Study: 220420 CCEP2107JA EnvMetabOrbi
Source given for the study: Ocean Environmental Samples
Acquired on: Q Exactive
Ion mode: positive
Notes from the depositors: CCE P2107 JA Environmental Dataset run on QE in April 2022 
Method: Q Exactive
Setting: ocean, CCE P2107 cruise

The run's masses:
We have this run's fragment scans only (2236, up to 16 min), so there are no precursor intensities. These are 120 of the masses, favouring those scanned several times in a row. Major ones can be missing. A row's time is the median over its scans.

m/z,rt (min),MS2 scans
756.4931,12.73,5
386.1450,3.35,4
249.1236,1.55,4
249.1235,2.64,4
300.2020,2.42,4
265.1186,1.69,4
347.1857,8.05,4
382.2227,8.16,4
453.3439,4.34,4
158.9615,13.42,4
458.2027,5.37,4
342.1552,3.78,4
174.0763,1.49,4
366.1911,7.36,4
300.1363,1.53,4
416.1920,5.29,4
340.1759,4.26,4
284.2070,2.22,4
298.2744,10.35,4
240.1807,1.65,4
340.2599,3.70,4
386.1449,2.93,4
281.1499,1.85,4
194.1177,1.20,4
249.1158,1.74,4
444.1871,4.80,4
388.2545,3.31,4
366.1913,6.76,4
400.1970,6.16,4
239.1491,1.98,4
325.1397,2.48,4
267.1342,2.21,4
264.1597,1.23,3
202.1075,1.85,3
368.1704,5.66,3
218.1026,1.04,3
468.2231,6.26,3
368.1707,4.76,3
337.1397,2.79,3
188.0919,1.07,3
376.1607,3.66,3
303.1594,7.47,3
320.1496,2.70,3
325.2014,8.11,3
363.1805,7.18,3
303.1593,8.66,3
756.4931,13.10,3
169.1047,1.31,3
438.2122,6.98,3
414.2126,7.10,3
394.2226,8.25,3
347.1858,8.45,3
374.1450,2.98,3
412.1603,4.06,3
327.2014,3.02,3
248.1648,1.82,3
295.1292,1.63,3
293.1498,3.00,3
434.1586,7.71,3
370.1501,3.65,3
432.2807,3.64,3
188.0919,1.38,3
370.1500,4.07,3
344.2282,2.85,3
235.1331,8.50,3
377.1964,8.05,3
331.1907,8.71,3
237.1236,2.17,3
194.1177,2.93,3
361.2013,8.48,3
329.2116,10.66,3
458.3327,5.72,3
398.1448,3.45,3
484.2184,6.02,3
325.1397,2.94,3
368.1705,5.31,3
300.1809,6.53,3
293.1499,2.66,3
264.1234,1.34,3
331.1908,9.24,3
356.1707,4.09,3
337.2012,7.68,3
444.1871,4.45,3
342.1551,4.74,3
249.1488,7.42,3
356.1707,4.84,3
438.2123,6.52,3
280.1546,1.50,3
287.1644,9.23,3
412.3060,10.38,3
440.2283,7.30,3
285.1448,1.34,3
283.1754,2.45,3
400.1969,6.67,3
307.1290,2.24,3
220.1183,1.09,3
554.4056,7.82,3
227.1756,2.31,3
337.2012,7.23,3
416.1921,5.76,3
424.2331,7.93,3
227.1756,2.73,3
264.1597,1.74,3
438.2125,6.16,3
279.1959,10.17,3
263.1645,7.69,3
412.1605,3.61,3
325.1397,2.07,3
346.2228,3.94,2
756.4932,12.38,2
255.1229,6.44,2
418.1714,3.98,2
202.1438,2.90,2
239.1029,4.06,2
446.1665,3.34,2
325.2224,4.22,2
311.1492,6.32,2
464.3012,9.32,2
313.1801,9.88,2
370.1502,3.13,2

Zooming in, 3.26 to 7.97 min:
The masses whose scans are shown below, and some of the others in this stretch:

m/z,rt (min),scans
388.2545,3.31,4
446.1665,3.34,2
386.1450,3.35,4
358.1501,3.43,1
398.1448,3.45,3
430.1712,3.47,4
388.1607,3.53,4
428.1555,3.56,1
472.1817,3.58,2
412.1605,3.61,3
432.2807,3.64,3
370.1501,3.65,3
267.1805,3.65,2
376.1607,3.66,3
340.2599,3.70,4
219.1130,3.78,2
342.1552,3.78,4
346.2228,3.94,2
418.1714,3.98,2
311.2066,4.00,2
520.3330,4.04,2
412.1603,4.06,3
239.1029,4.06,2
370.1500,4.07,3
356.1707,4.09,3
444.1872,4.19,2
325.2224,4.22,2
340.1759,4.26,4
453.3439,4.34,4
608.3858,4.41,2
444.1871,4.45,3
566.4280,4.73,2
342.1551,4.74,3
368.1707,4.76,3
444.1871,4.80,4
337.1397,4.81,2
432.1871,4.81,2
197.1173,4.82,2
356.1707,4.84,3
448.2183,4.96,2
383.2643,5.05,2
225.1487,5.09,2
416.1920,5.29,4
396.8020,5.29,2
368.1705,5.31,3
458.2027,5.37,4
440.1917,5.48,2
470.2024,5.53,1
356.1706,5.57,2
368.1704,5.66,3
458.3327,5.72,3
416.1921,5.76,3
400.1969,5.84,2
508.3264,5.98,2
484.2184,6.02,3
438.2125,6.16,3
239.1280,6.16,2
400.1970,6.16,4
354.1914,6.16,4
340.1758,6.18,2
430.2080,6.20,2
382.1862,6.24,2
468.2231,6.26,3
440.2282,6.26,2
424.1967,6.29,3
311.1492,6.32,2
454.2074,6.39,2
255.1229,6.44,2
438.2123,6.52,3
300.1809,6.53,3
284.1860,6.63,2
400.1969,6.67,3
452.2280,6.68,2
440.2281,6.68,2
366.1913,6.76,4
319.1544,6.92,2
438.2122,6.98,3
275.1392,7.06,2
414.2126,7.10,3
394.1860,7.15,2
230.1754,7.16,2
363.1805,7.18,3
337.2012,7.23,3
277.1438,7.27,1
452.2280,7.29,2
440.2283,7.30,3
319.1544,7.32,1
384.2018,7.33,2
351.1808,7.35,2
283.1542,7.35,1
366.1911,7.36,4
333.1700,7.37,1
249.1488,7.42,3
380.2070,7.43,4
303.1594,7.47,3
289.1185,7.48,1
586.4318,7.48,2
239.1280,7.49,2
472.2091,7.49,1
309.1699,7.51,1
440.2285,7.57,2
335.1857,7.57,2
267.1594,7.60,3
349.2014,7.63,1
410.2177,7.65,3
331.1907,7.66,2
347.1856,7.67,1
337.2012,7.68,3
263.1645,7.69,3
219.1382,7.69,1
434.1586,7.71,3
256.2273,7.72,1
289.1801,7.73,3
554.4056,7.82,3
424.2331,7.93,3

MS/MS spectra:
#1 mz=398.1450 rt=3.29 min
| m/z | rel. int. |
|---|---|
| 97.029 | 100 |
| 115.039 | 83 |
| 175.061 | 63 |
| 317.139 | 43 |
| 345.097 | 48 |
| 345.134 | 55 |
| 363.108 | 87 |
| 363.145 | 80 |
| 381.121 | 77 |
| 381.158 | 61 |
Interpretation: Best ion formula, uncertain: C18H24NO9+. (p = 0.84).
Assigned peaks: m/z 97.029 C5H5O2+; m/z 115.039 C5H7O3+; m/z 175.061 C7H11O5+; m/z 345.097 C18H17O7+ (loss of 2 H2O + NH3); m/z 363.108 C18H19O8+ (loss of H2O + NH3)

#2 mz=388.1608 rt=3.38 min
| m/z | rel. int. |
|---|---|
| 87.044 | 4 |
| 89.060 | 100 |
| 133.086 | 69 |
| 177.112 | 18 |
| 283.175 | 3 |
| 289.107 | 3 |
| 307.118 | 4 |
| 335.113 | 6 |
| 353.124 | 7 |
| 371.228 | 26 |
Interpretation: C17H26NO9+; most likely C17H22O9 as [M+NH4]+. No structure assigned. (p = 0.87).
Assigned peaks: m/z 87.044 C4H7O2+; m/z 89.060 C4H9O2+; m/z 177.112 C8H17O4+; m/z 307.118 C16H19O6+; m/z 335.113 C17H19O7+ (loss of 2 H2O + NH3); m/z 353.124 C17H21O8+ (loss of H2O + NH3)

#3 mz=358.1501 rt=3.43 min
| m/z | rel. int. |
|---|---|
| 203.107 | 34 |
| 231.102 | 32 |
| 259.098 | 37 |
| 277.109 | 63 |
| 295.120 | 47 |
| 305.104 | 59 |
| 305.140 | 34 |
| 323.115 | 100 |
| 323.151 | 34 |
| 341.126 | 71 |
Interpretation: The ion is C16H24NO8+. This scan alone may not settle the call.

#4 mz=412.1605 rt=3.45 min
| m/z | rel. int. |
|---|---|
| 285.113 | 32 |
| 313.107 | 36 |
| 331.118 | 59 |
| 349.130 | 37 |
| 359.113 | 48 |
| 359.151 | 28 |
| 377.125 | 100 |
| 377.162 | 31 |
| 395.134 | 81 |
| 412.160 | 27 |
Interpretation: C19H26NO9+; most likely C19H22O9 as [M+NH4]+. No structure assigned. (p = 0.90).
Assigned peaks: m/z 285.113 C17H17O4+; m/z 313.107 C18H17O5+; m/z 331.118 C18H19O6+; m/z 359.113 C19H19O7+ (loss of 2 H2O + NH3); m/z 377.125 C19H21O8+ (loss of H2O + NH3); m/z 395.134 C19H23O9+ (loss of NH3); m/z 412.160 C19H26NO9+ precursor

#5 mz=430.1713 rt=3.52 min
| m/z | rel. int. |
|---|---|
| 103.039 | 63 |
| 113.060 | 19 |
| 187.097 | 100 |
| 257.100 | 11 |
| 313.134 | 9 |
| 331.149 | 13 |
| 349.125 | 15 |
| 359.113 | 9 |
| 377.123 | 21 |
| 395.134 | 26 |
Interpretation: C19H28NO10+; most likely C19H24O10 as [M+NH4]+. No structure assigned. (p = 0.89).
Assigned peaks: m/z 103.039 C4H7O3+; m/z 113.060 C6H9O2+; m/z 187.097 C9H15O4+; m/z 359.113 C19H19O7+; m/z 377.123 C19H21O8+ (loss of 2 H2O + NH3); m/z 395.134 C19H23O9+ (loss of H2O + NH3)

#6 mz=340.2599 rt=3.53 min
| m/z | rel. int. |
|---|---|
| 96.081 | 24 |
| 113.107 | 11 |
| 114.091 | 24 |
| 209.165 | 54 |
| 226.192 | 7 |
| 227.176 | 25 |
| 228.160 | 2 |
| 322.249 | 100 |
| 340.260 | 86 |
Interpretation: Likely O=C1CCCCCNC(=O)CCCCCNC(=O)CCCCCN1 (C18H33N3O3, [M+H]+). (p = 0.75). Class: Lactams.
Candidates for C18H33N3O3 [M+H]+, with the chance of each: O=C1CCCCCNC(=O)CCCCCNC(=O)CCCCCN1: 75%; other: 25%
Assigned peaks: m/z 96.081 C6H10N+; m/z 113.107 C6H13N2+; m/z 114.091 C6H12NO+; m/z 209.165 C12H21N2O+; m/z 226.192 C12H24N3O+; m/z 227.176 C12H23N2O2+; m/z 322.249 C18H32N3O2+ (loss of H2O); m/z 340.260 C18H34N3O3+ precursor

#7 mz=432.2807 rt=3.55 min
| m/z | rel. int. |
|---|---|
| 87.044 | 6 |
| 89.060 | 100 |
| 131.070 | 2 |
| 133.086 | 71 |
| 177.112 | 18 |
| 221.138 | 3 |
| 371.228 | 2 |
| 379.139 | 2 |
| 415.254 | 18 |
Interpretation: Likely Nonaethylene glycol, OCCOCCOCCOCCOCCOCCOCCOCCOCCO (C18H38O10, [M+NH4]+). (p = 0.88). Class: Organooxygen compounds.
Candidates for C18H38O10 [M+NH4]+, with the chance of each: Nonaethylene glycol, OCCOCCOCCOCCOCCOCCOCCOCCOCCO: 88%; other: 12%
Assigned peaks: m/z 87.044 C4H7O2+; m/z 89.060 C4H9O2+ (piece *CCOCCO); m/z 177.112 C8H17O4+ (piece *CCOCCOCCOCCO); m/z 415.254 C18H39O10+ (loss of NH3)

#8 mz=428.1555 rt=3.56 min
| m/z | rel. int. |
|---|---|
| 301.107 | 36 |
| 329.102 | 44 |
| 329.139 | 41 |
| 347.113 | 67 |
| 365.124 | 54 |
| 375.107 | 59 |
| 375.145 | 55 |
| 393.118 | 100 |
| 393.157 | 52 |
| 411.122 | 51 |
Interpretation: C19H26NO10+; most likely C19H22O10 as [M+NH4]+. No structure assigned. (p = 0.89).
Assigned peaks: m/z 301.107 C17H17O5+; m/z 329.102 C18H17O6+; m/z 347.113 C18H19O7+; m/z 365.124 C18H21O8+ (loss of CH5NO2); m/z 375.107 C19H19O8+ (loss of 2 H2O + NH3); m/z 393.118 C19H21O9+ (loss of H2O + NH3)

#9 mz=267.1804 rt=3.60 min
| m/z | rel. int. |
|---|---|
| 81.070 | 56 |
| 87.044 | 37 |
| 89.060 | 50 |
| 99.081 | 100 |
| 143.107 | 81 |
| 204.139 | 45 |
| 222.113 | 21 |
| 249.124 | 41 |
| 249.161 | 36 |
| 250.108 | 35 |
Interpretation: Low-mass fragments fit 89.060 C4H9O2+. Formula candidates: C12H27O6+, score 0.26.

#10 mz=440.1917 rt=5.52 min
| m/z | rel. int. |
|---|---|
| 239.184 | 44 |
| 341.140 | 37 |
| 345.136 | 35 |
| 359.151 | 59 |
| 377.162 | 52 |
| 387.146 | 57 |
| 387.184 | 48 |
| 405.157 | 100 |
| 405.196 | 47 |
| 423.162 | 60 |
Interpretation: The ion is C21H30NO9+. This scan alone may not settle the call.

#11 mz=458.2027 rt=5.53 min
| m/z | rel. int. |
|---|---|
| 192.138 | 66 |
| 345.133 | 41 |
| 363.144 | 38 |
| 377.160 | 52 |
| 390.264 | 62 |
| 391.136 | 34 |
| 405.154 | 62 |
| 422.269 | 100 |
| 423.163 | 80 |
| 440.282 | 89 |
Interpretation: The ion is C21H32NO10+. (p = 0.99).
Assigned peaks: m/z 192.138 C12H18NO+; m/z 345.133 C19H21O6+; m/z 363.144 C19H23O7+; m/z 377.160 C20H25O7+; m/z 405.154 C21H25O8+ (loss of 2 H2O + NH3)

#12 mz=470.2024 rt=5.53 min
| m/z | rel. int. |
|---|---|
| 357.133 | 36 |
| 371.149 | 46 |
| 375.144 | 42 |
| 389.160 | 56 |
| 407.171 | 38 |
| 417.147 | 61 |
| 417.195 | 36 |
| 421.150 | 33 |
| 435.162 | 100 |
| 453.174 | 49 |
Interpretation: C22H32NO10+; most likely C22H28O10 as [M+NH4]+. No structure assigned. (p = 0.94).
Assigned peaks: m/z 357.133 C20H21O6+; m/z 371.149 C21H23O6+; m/z 375.144 C20H23O7+; m/z 389.160 C21H25O7+; m/z 407.171 C21H27O8+ (loss of CH5NO2); m/z 421.150 C21H25O9+

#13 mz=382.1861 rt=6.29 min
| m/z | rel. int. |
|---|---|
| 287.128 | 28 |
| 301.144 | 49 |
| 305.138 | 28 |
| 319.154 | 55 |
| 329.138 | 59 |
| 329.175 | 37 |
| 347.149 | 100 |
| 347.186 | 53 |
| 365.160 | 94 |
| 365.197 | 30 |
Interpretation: C19H28NO7+; most likely C19H24O7 as [M+NH4]+. No structure assigned. (p = 0.97).
Assigned peaks: m/z 287.128 C17H19O4+; m/z 301.144 C18H21O4+; m/z 305.138 C17H21O5+ (loss of C2H7NO2); m/z 319.154 C18H23O5+ (loss of CH5NO2); m/z 329.138 C19H21O5+ (loss of 2 H2O + NH3); m/z 347.149 C19H23O6+ (loss of H2O + NH3); m/z 365.160 C19H25O7+ (loss of NH3)

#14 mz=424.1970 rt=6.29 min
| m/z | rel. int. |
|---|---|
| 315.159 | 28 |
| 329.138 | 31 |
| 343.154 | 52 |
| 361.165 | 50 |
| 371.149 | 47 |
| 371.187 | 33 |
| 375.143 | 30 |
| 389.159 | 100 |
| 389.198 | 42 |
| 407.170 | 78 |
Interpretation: C21H30NO8+; most likely C21H26O8 as [M+NH4]+. No structure assigned. (p = 0.94).
Assigned peaks: m/z 315.159 C19H23O4+; m/z 329.138 C19H21O5+; m/z 343.154 C20H23O5+; m/z 361.165 C20H25O6+ (loss of CH5NO2); m/z 371.149 C21H23O6+ (loss of 2 H2O + NH3); m/z 375.143 C20H23O7+; m/z 389.159 C21H25O7+ (loss of H2O + NH3); m/z 407.170 C21H27O8+ (loss of NH3)

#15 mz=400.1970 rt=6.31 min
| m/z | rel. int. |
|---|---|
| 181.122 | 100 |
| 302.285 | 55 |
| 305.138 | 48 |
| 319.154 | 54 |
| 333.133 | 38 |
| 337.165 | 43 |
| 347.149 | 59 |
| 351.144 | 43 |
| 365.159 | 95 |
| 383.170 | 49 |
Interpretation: C19H30NO8+; most likely C19H26O8 as [M+NH4]+. No structure assigned. (p = 0.99).
Assigned peaks: m/z 181.122 C11H17O2+; m/z 305.138 C17H21O5+; m/z 319.154 C18H23O5+; m/z 333.133 C18H21O6+; m/z 337.165 C18H25O6+ (loss of CH5NO2); m/z 347.149 C19H23O6+ (loss of 2 H2O + NH3); m/z 351.144 C18H23O7+; m/z 365.159 C19H25O7+ (loss of H2O + NH3); m/z 383.170 C19H27O8+ (loss of NH3)

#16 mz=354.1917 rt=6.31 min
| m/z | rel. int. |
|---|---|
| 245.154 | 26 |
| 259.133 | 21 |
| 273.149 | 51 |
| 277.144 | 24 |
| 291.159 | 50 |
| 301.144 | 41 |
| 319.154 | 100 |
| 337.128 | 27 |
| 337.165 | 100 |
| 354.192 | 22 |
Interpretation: C18H28NO6+; most likely C18H24O6 as [M+NH4]+. No structure assigned. (p = 0.98).
Assigned peaks: m/z 245.154 C16H21O2+; m/z 259.133 C16H19O3+; m/z 273.149 C17H21O3+; m/z 277.144 C16H21O4+ (loss of C2H7NO2); m/z 291.159 C17H23O4+ (loss of CH5NO2); m/z 301.144 C18H21O4+ (loss of 2 H2O + NH3); m/z 319.154 C18H23O5+ (loss of H2O + NH3); m/z 337.165 C18H25O6+ (loss of NH3); m/z 354.192 C18H28NO6+ precursor

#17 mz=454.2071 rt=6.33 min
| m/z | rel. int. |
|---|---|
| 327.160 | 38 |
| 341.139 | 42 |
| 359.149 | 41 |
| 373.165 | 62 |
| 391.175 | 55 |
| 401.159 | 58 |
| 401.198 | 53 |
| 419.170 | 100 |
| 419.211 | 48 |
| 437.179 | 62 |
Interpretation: C22H32NO9+; most likely C22H28O9 as [M+NH4]+. No structure assigned. (p = 0.95).
Assigned peaks: m/z 327.160 C20H23O4+; m/z 341.139 C20H21O5+; m/z 359.149 C20H23O6+; m/z 373.165 C21H25O6+; m/z 391.175 C21H27O7+ (loss of CH5NO2); m/z 419.170 C22H27O8+ (loss of H2O + NH3)

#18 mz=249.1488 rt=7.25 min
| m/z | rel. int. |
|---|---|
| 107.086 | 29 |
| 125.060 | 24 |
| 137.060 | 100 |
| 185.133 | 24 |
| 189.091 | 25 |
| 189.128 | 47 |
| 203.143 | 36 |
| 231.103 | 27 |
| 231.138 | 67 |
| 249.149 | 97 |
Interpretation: The ion is C15H21O3+. (p = 1.00).
Assigned peaks: m/z 107.086 C8H11+; m/z 125.060 C7H9O2+; m/z 137.060 C8H9O2+; m/z 185.133 C14H17+ (loss of CH2O2 + H2O); m/z 189.091 C12H13O2+ (loss of C3H8O); m/z 189.128 C13H17O+ (loss of C2H4O2); m/z 203.143 C14H19O+ (loss of CH2O2); m/z 231.138 C15H19O2+ (loss of H2O); m/z 249.149 C15H21O3+ precursor

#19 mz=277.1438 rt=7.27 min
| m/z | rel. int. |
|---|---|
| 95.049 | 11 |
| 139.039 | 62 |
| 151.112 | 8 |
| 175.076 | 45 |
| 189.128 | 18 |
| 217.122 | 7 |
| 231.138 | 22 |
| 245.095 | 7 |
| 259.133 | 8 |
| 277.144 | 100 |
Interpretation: The ion is C16H21O4+. (p = 1.00).
Assigned peaks: m/z 95.049 C6H7O+; m/z 139.039 C7H7O3+; m/z 151.112 C10H15O+; m/z 175.076 C11H11O2+; m/z 189.128 C13H17O+ (loss of C3H4O3); m/z 217.122 C14H17O2+ (loss of C2H4O2); m/z 231.138 C15H19O2+ (loss of CH2O2); m/z 259.133 C16H19O3+ (loss of H2O); m/z 277.144 C16H21O4+ precursor

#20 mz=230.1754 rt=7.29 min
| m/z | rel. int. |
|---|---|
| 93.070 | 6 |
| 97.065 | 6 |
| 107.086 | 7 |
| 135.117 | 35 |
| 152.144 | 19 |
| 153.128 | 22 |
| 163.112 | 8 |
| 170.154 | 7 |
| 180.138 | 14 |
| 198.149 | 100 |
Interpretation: C12H24NO3+; most likely C12H23NO3 as [M+H]+. No structure assigned. (p = 1.00). Class: Fatty Acyls.
Assigned peaks: m/z 93.070 C7H9+; m/z 97.065 C6H9O+; m/z 107.086 C8H11+; m/z 135.117 C10H15+; m/z 152.144 C10H18N+ (loss of C2H6O3); m/z 153.128 C10H17O+ (loss of C2H7NO2); m/z 163.112 C11H15O+; m/z 170.154 C10H20NO+ (loss of C2H4O2); m/z 180.138 C11H18NO+; m/z 198.149 C11H20NO2+ (loss of CH4O)

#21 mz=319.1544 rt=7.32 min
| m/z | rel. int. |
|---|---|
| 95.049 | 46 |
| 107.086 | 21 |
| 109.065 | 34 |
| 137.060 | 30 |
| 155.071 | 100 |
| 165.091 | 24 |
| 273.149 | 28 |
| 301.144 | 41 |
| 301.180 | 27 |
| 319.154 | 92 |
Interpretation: The ion is C18H23O5+. May be an in-source fragment. (p = 1.00).
Assigned peaks: m/z 95.049 C6H7O+; m/z 107.086 C8H11+; m/z 109.065 C7H9O+; m/z 137.060 C8H9O2+; m/z 155.071 C8H11O3+; m/z 165.091 C10H13O2+; m/z 273.149 C17H21O3+ (loss of CH2O2); m/z 301.144 C18H21O4+ (loss of H2O); m/z 319.154 C18H23O5+ precursor

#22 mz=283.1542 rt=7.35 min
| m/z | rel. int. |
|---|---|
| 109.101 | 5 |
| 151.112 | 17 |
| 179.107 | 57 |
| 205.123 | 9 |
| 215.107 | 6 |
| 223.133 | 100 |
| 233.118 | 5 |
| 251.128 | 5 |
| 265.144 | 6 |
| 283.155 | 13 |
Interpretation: The ion is C15H23O5+. (p = 1.00).
Assigned peaks: m/z 109.101 C8H13+; m/z 151.112 C10H15O+; m/z 179.107 C11H15O2+; m/z 205.123 C13H17O2+ (loss of C2H6O3); m/z 215.107 C14H15O2+; m/z 223.133 C13H19O3+ (loss of C2H4O2); m/z 233.118 C14H17O3+; m/z 251.128 C14H19O4+ (loss of CH4O); m/z 265.144 C15H21O4+ (loss of H2O); m/z 283.155 C15H23O5+ precursor

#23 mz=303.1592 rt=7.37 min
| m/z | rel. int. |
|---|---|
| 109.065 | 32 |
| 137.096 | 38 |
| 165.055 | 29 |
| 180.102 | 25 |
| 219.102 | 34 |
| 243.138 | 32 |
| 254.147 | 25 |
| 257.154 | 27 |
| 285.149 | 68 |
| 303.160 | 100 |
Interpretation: The ion is C18H23O4+. (p = 0.98).
Assigned peaks: m/z 109.065 C7H9O+; m/z 137.096 C9H13O+; m/z 165.055 C9H9O3+; m/z 219.102 C13H15O3+ (loss of C5H8O); m/z 243.138 C16H19O2+ (loss of C2H4O2); m/z 257.154 C17H21O2+ (loss of CH2O2); m/z 285.149 C18H21O3+ (loss of H2O); m/z 303.160 C18H23O4+ precursor

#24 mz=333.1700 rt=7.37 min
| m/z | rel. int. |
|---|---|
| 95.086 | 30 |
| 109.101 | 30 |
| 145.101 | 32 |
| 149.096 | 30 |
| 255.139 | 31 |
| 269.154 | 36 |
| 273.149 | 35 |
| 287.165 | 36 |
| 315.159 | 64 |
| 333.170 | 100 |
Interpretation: The ion is C19H25O5+. (p = 1.00).
Assigned peaks: m/z 95.086 C7H11+; m/z 109.101 C8H13+; m/z 149.096 C10H13O+; m/z 255.139 C17H19O2+ (loss of C2H6O3); m/z 269.154 C18H21O2+ (loss of CH2O2 + H2O); m/z 273.149 C17H21O3+ (loss of C2H4O2); m/z 287.165 C18H23O3+ (loss of CH2O2); m/z 315.159 C19H23O4+ (loss of H2O); m/z 333.170 C19H25O5+ precursor

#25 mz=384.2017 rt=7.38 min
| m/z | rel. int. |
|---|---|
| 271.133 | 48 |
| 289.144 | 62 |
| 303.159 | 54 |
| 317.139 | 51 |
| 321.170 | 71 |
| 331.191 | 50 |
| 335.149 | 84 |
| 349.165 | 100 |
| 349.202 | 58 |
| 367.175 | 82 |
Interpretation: C19H30NO7+; most likely C19H26O7 as [M+NH4]+. No structure assigned. (p = 0.97).
Assigned peaks: m/z 271.133 C17H19O3+; m/z 289.144 C17H21O4+; m/z 303.159 C18H23O4+; m/z 317.139 C18H21O5+; m/z 321.170 C18H25O5+ (loss of CH5NO2); m/z 335.149 C18H23O6+; m/z 349.165 C19H25O6+ (loss of H2O + NH3); m/z 367.175 C19H27O7+ (loss of NH3)

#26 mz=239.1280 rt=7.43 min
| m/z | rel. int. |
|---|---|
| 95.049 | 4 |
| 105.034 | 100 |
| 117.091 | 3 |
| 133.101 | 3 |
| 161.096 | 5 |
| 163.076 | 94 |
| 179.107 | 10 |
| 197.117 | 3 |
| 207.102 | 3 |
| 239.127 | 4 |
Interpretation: C13H19O4+; most likely C13H18O4 as [M+H]+. No structure assigned. (p = 0.96). Class: Benzene and substituted derivatives.
Assigned peaks: m/z 105.034 C7H5O+; m/z 161.096 C11H13O+ (loss of C2H6O3); m/z 163.076 C10H11O2+ (loss of C3H8O2); m/z 179.107 C11H15O2+ (loss of C2H4O2); m/z 239.127 C13H19O4+ precursor

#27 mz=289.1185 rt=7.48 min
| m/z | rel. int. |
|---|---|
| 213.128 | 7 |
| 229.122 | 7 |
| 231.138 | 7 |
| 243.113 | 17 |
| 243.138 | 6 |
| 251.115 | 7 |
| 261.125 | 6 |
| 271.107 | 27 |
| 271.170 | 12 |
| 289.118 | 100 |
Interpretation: C15H17N2O4+; most likely C15H16N2O4 as [M+H]+. No structure assigned. (p = 0.76).
Candidates for C15H16N2O4 [M+H]+, with the chance of each: Apaziquone, Cn1c(C=CCO)c(CO)c2c1C(=O)C=C(N1CC1)C2=O: 34%; other: 66%
Assigned peaks: m/z 243.113 C14H15N2O2+ (loss of CH2O2); m/z 271.107 C15H15N2O3+ (loss of H2O); m/z 289.118 C15H17N2O4+ precursor

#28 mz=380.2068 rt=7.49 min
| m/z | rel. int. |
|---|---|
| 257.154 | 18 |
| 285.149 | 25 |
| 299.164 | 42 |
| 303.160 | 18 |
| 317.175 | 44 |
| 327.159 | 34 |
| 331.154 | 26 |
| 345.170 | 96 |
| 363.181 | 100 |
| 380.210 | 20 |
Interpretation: C20H30NO6+; most likely C20H26O6 as [M+NH4]+. No structure assigned. (p = 0.98).
Assigned peaks: m/z 257.154 C17H21O2+; m/z 285.149 C18H21O3+; m/z 299.164 C19H23O3+; m/z 303.160 C18H23O4+ (loss of C2H7NO2); m/z 317.175 C19H25O4+ (loss of CH5NO2); m/z 327.159 C20H23O4+ (loss of 2 H2O + NH3); m/z 331.154 C19H23O5+; m/z 345.170 C20H25O5+ (loss of H2O + NH3); m/z 363.181 C20H27O6+ (loss of NH3); m/z 380.210 C20H30NO6+ precursor

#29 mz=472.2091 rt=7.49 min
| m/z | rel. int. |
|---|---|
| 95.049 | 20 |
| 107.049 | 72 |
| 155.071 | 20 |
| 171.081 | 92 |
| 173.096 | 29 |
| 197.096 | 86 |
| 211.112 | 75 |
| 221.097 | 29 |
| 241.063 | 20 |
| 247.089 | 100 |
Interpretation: Best ion formula, uncertain: C23H35ClNO7+. (p = 0.65).
Assigned peaks: m/z 95.049 C6H7O+; m/z 107.049 C7H7O+; m/z 155.071 C8H11O3+; m/z 171.081 C12H11O+; m/z 173.096 C12H13O+; m/z 197.096 C14H13O+; m/z 211.112 C15H15O+; m/z 221.097 C16H13O+; m/z 241.063 C12H14ClO3+; m/z 247.089 C15H16ClO+

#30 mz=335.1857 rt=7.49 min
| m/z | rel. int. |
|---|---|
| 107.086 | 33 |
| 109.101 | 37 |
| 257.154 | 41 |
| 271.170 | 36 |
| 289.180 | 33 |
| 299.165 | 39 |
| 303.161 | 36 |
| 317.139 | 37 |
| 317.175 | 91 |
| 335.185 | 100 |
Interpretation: The ion is C19H27O5+. (p = 0.99).
Assigned peaks: m/z 107.086 C8H11+; m/z 109.101 C8H13+; m/z 257.154 C17H21O2+ (loss of C2H6O3); m/z 271.170 C18H23O2+ (loss of CH2O2 + H2O); m/z 289.180 C18H25O3+ (loss of CH2O2); m/z 299.165 C19H23O3+ (loss of 2 H2O); m/z 317.175 C19H25O4+ (loss of H2O); m/z 335.185 C19H27O5+ precursor

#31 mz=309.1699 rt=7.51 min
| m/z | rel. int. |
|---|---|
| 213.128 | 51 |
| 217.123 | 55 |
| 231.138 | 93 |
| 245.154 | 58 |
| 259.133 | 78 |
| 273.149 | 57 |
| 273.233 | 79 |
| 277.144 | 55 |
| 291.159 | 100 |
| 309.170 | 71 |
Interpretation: The ion is C17H25O5+. (p = 1.00).
Assigned peaks: m/z 213.128 C15H17O+; m/z 217.123 C14H17O2+ (loss of C3H8O3); m/z 231.138 C15H19O2+ (loss of C2H6O3); m/z 245.154 C16H21O2+ (loss of CH2O2 + H2O); m/z 259.133 C16H19O3+; m/z 273.149 C17H21O3+ (loss of 2 H2O); m/z 277.144 C16H21O4+ (loss of CH4O); m/z 291.159 C17H23O4+ (loss of H2O); m/z 309.170 C17H25O5+ precursor

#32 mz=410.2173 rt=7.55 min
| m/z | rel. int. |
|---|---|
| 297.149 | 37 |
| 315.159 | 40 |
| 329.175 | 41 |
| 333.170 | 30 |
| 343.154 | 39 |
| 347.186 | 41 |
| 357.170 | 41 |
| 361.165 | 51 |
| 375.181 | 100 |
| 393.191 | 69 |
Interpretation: C21H32NO7+; most likely C21H28O7 as [M+NH4]+. No structure assigned. (p = 0.94).
Assigned peaks: m/z 297.149 C19H21O3+; m/z 315.159 C19H23O4+; m/z 329.175 C20H25O4+; m/z 333.170 C19H25O5+ (loss of C2H7NO2); m/z 343.154 C20H23O5+; m/z 347.186 C20H27O5+ (loss of CH5NO2); m/z 357.170 C21H25O5+ (loss of 2 H2O + NH3); m/z 361.165 C20H25O6+; m/z 375.181 C21H27O6+ (loss of H2O + NH3); m/z 393.191 C21H29O7+ (loss of NH3)

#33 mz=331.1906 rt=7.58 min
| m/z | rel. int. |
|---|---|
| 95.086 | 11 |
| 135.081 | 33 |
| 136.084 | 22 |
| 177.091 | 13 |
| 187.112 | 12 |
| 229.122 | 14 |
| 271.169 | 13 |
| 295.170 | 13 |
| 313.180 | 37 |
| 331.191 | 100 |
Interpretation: The ion is C20H27O4+. (p = 1.00).
Assigned peaks: m/z 95.086 C7H11+; m/z 135.081 C9H11O+; m/z 177.091 C11H13O2+; m/z 187.112 C13H15O+; m/z 229.122 C15H17O2+; m/z 271.169 C18H23O2+ (loss of C2H4O2); m/z 295.170 C20H23O2+ (loss of 2 H2O); m/z 313.180 C20H25O3+ (loss of H2O); m/z 331.191 C20H27O4+ precursor

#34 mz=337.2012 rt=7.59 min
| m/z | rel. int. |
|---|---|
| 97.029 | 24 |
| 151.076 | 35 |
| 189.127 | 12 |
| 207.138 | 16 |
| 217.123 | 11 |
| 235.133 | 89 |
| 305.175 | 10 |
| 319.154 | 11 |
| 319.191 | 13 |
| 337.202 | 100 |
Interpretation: The ion is C19H29O5+. (p = 1.00).
Assigned peaks: m/z 97.029 C5H5O2+; m/z 151.076 C9H11O2+; m/z 189.127 C13H17O+; m/z 207.138 C13H19O2+; m/z 217.123 C14H17O2+; m/z 235.133 C14H19O3+; m/z 305.175 C18H25O4+ (loss of CH4O); m/z 319.191 C19H27O4+ (loss of H2O); m/z 337.202 C19H29O5+ precursor

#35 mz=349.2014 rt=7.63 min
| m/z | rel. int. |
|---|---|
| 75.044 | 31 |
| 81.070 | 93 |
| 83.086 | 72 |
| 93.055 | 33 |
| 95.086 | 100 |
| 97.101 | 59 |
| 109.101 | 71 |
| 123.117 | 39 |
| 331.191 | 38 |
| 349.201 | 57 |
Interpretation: The ion is C20H29O5+. (p = 0.99).
Assigned peaks: m/z 75.044 C3H7O2+; m/z 81.070 C6H9+; m/z 83.086 C6H11+; m/z 93.055 C3H9O3+; m/z 95.086 C7H11+; m/z 97.101 C7H13+; m/z 109.101 C8H13+; m/z 123.117 C9H15+; m/z 331.191 C20H27O4+ (loss of H2O); m/z 349.201 C20H29O5+ precursor

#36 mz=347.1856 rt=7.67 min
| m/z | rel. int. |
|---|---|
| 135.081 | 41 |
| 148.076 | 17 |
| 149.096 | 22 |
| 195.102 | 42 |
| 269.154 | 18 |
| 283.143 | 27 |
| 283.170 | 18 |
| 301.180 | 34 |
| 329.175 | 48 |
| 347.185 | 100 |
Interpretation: The ion is C20H27O5+. (p = 1.00).
Assigned peaks: m/z 135.081 C9H11O+; m/z 149.096 C10H13O+; m/z 195.102 C11H15O3+; m/z 269.154 C18H21O2+ (loss of C2H6O3); m/z 283.170 C19H23O2+ (loss of CH2O2 + H2O); m/z 301.180 C19H25O3+ (loss of CH2O2); m/z 329.175 C20H25O4+ (loss of H2O); m/z 347.185 C20H27O5+ precursor

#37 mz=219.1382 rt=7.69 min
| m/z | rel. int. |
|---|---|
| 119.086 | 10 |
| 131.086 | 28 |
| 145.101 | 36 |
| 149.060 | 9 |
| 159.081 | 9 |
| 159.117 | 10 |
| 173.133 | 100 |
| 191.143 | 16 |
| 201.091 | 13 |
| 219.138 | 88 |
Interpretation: The ion is C14H19O2+. (p = 1.00).
Assigned peaks: m/z 119.086 C9H11+; m/z 131.086 C10H11+ (loss of C4H8O2); m/z 149.060 C9H9O2+ (loss of C5H10); m/z 159.081 C11H11O+ (loss of C3H8O); m/z 159.117 C12H15+ (loss of C2H4O2); m/z 173.133 C13H17+ (loss of CH2O2); m/z 191.143 C13H19O+ (loss of CO); m/z 219.138 C14H19O2+ precursor

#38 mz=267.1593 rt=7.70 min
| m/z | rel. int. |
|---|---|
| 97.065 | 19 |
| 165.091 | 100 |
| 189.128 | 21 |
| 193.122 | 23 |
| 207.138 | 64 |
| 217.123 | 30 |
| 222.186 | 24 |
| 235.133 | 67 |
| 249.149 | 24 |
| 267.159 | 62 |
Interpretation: The ion is C15H23O4+. (p = 1.00).
Assigned peaks: m/z 97.065 C6H9O+; m/z 165.091 C10H13O2+; m/z 189.128 C13H17O+ (loss of C2H6O3); m/z 193.122 C12H17O2+ (loss of C3H6O2); m/z 207.138 C13H19O2+ (loss of C2H4O2); m/z 217.123 C14H17O2+; m/z 235.133 C14H19O3+ (loss of CH4O); m/z 249.149 C15H21O3+ (loss of H2O); m/z 267.159 C15H23O4+ precursor

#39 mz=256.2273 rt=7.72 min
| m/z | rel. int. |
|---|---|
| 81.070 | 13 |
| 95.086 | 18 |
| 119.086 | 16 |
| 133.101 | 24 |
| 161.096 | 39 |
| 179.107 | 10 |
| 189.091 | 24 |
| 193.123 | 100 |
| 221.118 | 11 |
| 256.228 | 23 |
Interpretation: Best ion formula, uncertain: C15H30NO2+. Much of the strong signal is not assigned to this ion.

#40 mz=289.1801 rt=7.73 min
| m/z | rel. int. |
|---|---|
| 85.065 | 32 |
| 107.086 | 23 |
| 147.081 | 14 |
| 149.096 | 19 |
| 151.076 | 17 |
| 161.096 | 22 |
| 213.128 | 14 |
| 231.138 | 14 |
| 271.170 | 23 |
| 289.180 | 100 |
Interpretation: The ion is C18H25O3+. (p = 1.00).
Assigned peaks: m/z 85.065 C5H9O+; m/z 107.086 C8H11+; m/z 147.081 C10H11O+; m/z 149.096 C10H13O+; m/z 151.076 C9H11O2+; m/z 161.096 C11H13O+; m/z 213.128 C15H17O+ (loss of C3H8O2); m/z 231.138 C15H19O2+ (loss of C3H6O); m/z 271.170 C18H23O2+ (loss of H2O); m/z 289.180 C18H25O3+ precursor

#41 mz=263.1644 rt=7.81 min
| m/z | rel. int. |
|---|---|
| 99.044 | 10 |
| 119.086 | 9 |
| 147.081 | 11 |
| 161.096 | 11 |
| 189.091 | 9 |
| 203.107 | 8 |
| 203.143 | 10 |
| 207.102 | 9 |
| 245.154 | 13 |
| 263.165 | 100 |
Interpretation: Level 3: related to the [M+H]+ ion of Damsin, C=C1C(=O)OC2C1CCC(C)C1CCC(=O)C12C, with +CH2 (+14.0157 Da). That gives C16H22O3 ([M+H]+). Treat the relationship as a lead only.
Assigned peaks: m/z 119.086 C9H11+; m/z 147.081 C10H11O+; m/z 161.096 C11H13O+; m/z 189.091 C12H13O2+ (loss of C4H10O); m/z 203.107 C13H15O2+ (loss of C3H8O); m/z 203.143 C14H19O+ (loss of C2H4O2); m/z 245.154 C16H21O2+ (loss of H2O); m/z 263.165 C16H23O3+ precursor

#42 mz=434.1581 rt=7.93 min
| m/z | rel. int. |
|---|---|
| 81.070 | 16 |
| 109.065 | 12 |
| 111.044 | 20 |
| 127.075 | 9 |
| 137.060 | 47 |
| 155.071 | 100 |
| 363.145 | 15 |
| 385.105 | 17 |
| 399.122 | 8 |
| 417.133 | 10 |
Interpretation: C19H29ClNO8+; most likely C19H25ClO8 as [M+NH4]+. No structure assigned. (p = 0.89).
Assigned peaks: m/z 81.070 C6H9+; m/z 109.065 C7H9O+; m/z 111.044 C6H7O2+; m/z 127.075 C7H11O2+; m/z 137.060 C8H9O2+; m/z 155.071 C8H11O3+; m/z 363.145 C16H26ClNO6+•; m/z 385.105 C18H22ClO7+; m/z 399.122 C19H24ClO7+ (loss of H2O + NH3); m/z 417.133 C19H26ClO8+ (loss of NH3)

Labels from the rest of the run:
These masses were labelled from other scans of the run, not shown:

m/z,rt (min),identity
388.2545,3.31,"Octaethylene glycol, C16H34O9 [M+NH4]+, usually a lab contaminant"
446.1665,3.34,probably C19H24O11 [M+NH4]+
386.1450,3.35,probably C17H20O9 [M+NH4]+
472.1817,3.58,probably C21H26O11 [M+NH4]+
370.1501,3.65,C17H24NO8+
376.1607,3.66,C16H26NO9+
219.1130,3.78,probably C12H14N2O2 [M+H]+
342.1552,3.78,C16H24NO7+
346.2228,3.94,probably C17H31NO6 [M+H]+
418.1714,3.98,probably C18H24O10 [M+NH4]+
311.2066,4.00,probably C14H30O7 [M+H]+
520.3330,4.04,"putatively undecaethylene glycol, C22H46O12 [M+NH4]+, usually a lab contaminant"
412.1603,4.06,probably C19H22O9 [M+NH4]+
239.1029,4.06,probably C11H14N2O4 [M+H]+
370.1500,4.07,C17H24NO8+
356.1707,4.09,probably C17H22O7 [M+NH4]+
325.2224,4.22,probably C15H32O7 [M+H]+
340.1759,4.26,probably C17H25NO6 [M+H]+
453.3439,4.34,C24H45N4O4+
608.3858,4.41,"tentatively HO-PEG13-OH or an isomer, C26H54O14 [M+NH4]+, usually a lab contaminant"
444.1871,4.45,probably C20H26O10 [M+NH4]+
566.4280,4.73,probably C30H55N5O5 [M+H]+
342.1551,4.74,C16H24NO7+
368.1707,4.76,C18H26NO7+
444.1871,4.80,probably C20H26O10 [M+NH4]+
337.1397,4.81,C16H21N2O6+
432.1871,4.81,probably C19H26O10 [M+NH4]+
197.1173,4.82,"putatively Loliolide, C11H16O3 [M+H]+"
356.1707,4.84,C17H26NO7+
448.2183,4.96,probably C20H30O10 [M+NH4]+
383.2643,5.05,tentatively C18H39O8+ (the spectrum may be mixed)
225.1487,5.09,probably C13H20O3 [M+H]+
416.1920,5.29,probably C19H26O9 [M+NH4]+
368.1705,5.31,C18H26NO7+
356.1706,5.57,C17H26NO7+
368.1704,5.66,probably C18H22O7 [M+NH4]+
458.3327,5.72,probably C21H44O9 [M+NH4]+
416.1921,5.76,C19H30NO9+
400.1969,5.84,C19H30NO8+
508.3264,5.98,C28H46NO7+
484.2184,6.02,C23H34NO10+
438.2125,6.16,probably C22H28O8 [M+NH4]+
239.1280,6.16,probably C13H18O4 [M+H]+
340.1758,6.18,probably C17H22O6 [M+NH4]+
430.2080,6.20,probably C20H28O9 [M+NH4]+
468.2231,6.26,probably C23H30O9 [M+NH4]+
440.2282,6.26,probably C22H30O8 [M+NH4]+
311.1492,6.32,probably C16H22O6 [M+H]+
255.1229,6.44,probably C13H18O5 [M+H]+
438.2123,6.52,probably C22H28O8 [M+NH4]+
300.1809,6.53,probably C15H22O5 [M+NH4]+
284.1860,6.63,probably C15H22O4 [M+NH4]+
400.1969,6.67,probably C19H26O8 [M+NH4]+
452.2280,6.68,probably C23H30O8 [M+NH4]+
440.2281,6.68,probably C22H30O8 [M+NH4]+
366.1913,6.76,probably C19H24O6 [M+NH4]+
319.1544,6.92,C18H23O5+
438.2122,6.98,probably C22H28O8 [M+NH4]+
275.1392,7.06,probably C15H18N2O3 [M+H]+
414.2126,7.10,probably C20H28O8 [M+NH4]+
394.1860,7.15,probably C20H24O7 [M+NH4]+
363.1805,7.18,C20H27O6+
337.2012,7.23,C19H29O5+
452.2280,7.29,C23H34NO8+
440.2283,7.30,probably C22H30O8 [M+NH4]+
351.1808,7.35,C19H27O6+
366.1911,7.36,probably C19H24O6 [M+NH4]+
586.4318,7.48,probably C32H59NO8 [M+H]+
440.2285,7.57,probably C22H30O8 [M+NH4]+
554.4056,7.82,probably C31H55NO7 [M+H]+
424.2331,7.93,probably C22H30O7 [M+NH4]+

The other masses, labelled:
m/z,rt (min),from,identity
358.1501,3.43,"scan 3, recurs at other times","probably C16H24NO8+ (perhaps background, or a peak's tail)"
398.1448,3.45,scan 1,tentatively C18H24NO9+
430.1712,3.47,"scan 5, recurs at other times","probably C19H24O10 [M+NH4]+ (perhaps background, or a peak's tail)"
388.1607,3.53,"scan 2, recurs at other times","probably C17H22O9 [M+NH4]+ (perhaps background, or a peak's tail)"
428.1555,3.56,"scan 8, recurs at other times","probably C19H22O10 [M+NH4]+ (perhaps background, or a peak's tail)"
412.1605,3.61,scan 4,probably C19H22O9 [M+NH4]+
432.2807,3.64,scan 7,"likely Nonaethylene glycol, C18H38O10 [M+NH4]+, usually a lab contaminant"
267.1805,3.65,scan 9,unknown
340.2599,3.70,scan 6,"likely O=C1CCCCCNC(=O)CCCCCNC(=O)CCCCCN1, C18H33N3O3 [M+H]+, usually a lab contaminant"
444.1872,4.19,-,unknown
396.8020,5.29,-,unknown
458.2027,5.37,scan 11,C21H32NO10+
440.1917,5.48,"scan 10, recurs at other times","probably C21H30NO9+ (perhaps background, or a peak's tail)"
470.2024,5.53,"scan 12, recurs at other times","probably C22H28O10 [M+NH4]+ (perhaps background, or a peak's tail)"
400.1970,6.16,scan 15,probably C19H26O8 [M+NH4]+
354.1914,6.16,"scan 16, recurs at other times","probably C18H24O6 [M+NH4]+ (perhaps background, or a peak's tail)"
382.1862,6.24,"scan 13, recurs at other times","probably C19H24O7 [M+NH4]+ (perhaps background, or a peak's tail)"
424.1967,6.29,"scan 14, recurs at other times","probably C21H26O8 [M+NH4]+ (perhaps background, or a peak's tail)"
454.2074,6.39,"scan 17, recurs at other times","probably C22H28O9 [M+NH4]+ (perhaps background, or a peak's tail)"
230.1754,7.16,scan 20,probably C12H23NO3 [M+H]+
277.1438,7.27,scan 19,C16H21O4+
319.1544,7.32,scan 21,C18H23O5+
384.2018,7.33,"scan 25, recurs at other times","probably C19H26O7 [M+NH4]+ (perhaps background, or a peak's tail)"
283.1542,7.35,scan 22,C15H23O5+
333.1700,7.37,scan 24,C19H25O5+
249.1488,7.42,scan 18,C15H21O3+
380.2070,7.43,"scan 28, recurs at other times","probably C20H26O6 [M+NH4]+ (perhaps background, or a peak's tail)"
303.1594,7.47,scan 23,C18H23O4+
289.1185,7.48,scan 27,probably C15H16N2O4 [M+H]+
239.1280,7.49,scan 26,probably C13H18O4 [M+H]+
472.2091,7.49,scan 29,tentatively C23H35ClNO7+
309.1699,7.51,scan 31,C17H25O5+
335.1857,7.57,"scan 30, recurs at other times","C19H27O5+ (perhaps background, or a peak's tail)"
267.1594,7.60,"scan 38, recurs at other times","C15H23O4+ (perhaps background, or a peak's tail)"
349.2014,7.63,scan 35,C20H29O5+
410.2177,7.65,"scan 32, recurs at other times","probably C21H28O7 [M+NH4]+ (perhaps background, or a peak's tail)"
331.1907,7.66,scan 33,C20H27O4+
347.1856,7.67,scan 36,C20H27O5+
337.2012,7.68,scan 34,C19H29O5+
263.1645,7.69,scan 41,probably C16H22O3 [M+H]+
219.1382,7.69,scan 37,C14H19O2+
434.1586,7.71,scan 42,probably C19H25ClO8 [M+NH4]+
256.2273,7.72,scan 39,tentatively C15H30NO2+ (the spectrum may be mixed)
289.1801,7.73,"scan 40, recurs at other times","C18H25O3+ (perhaps background, or a peak's tail)"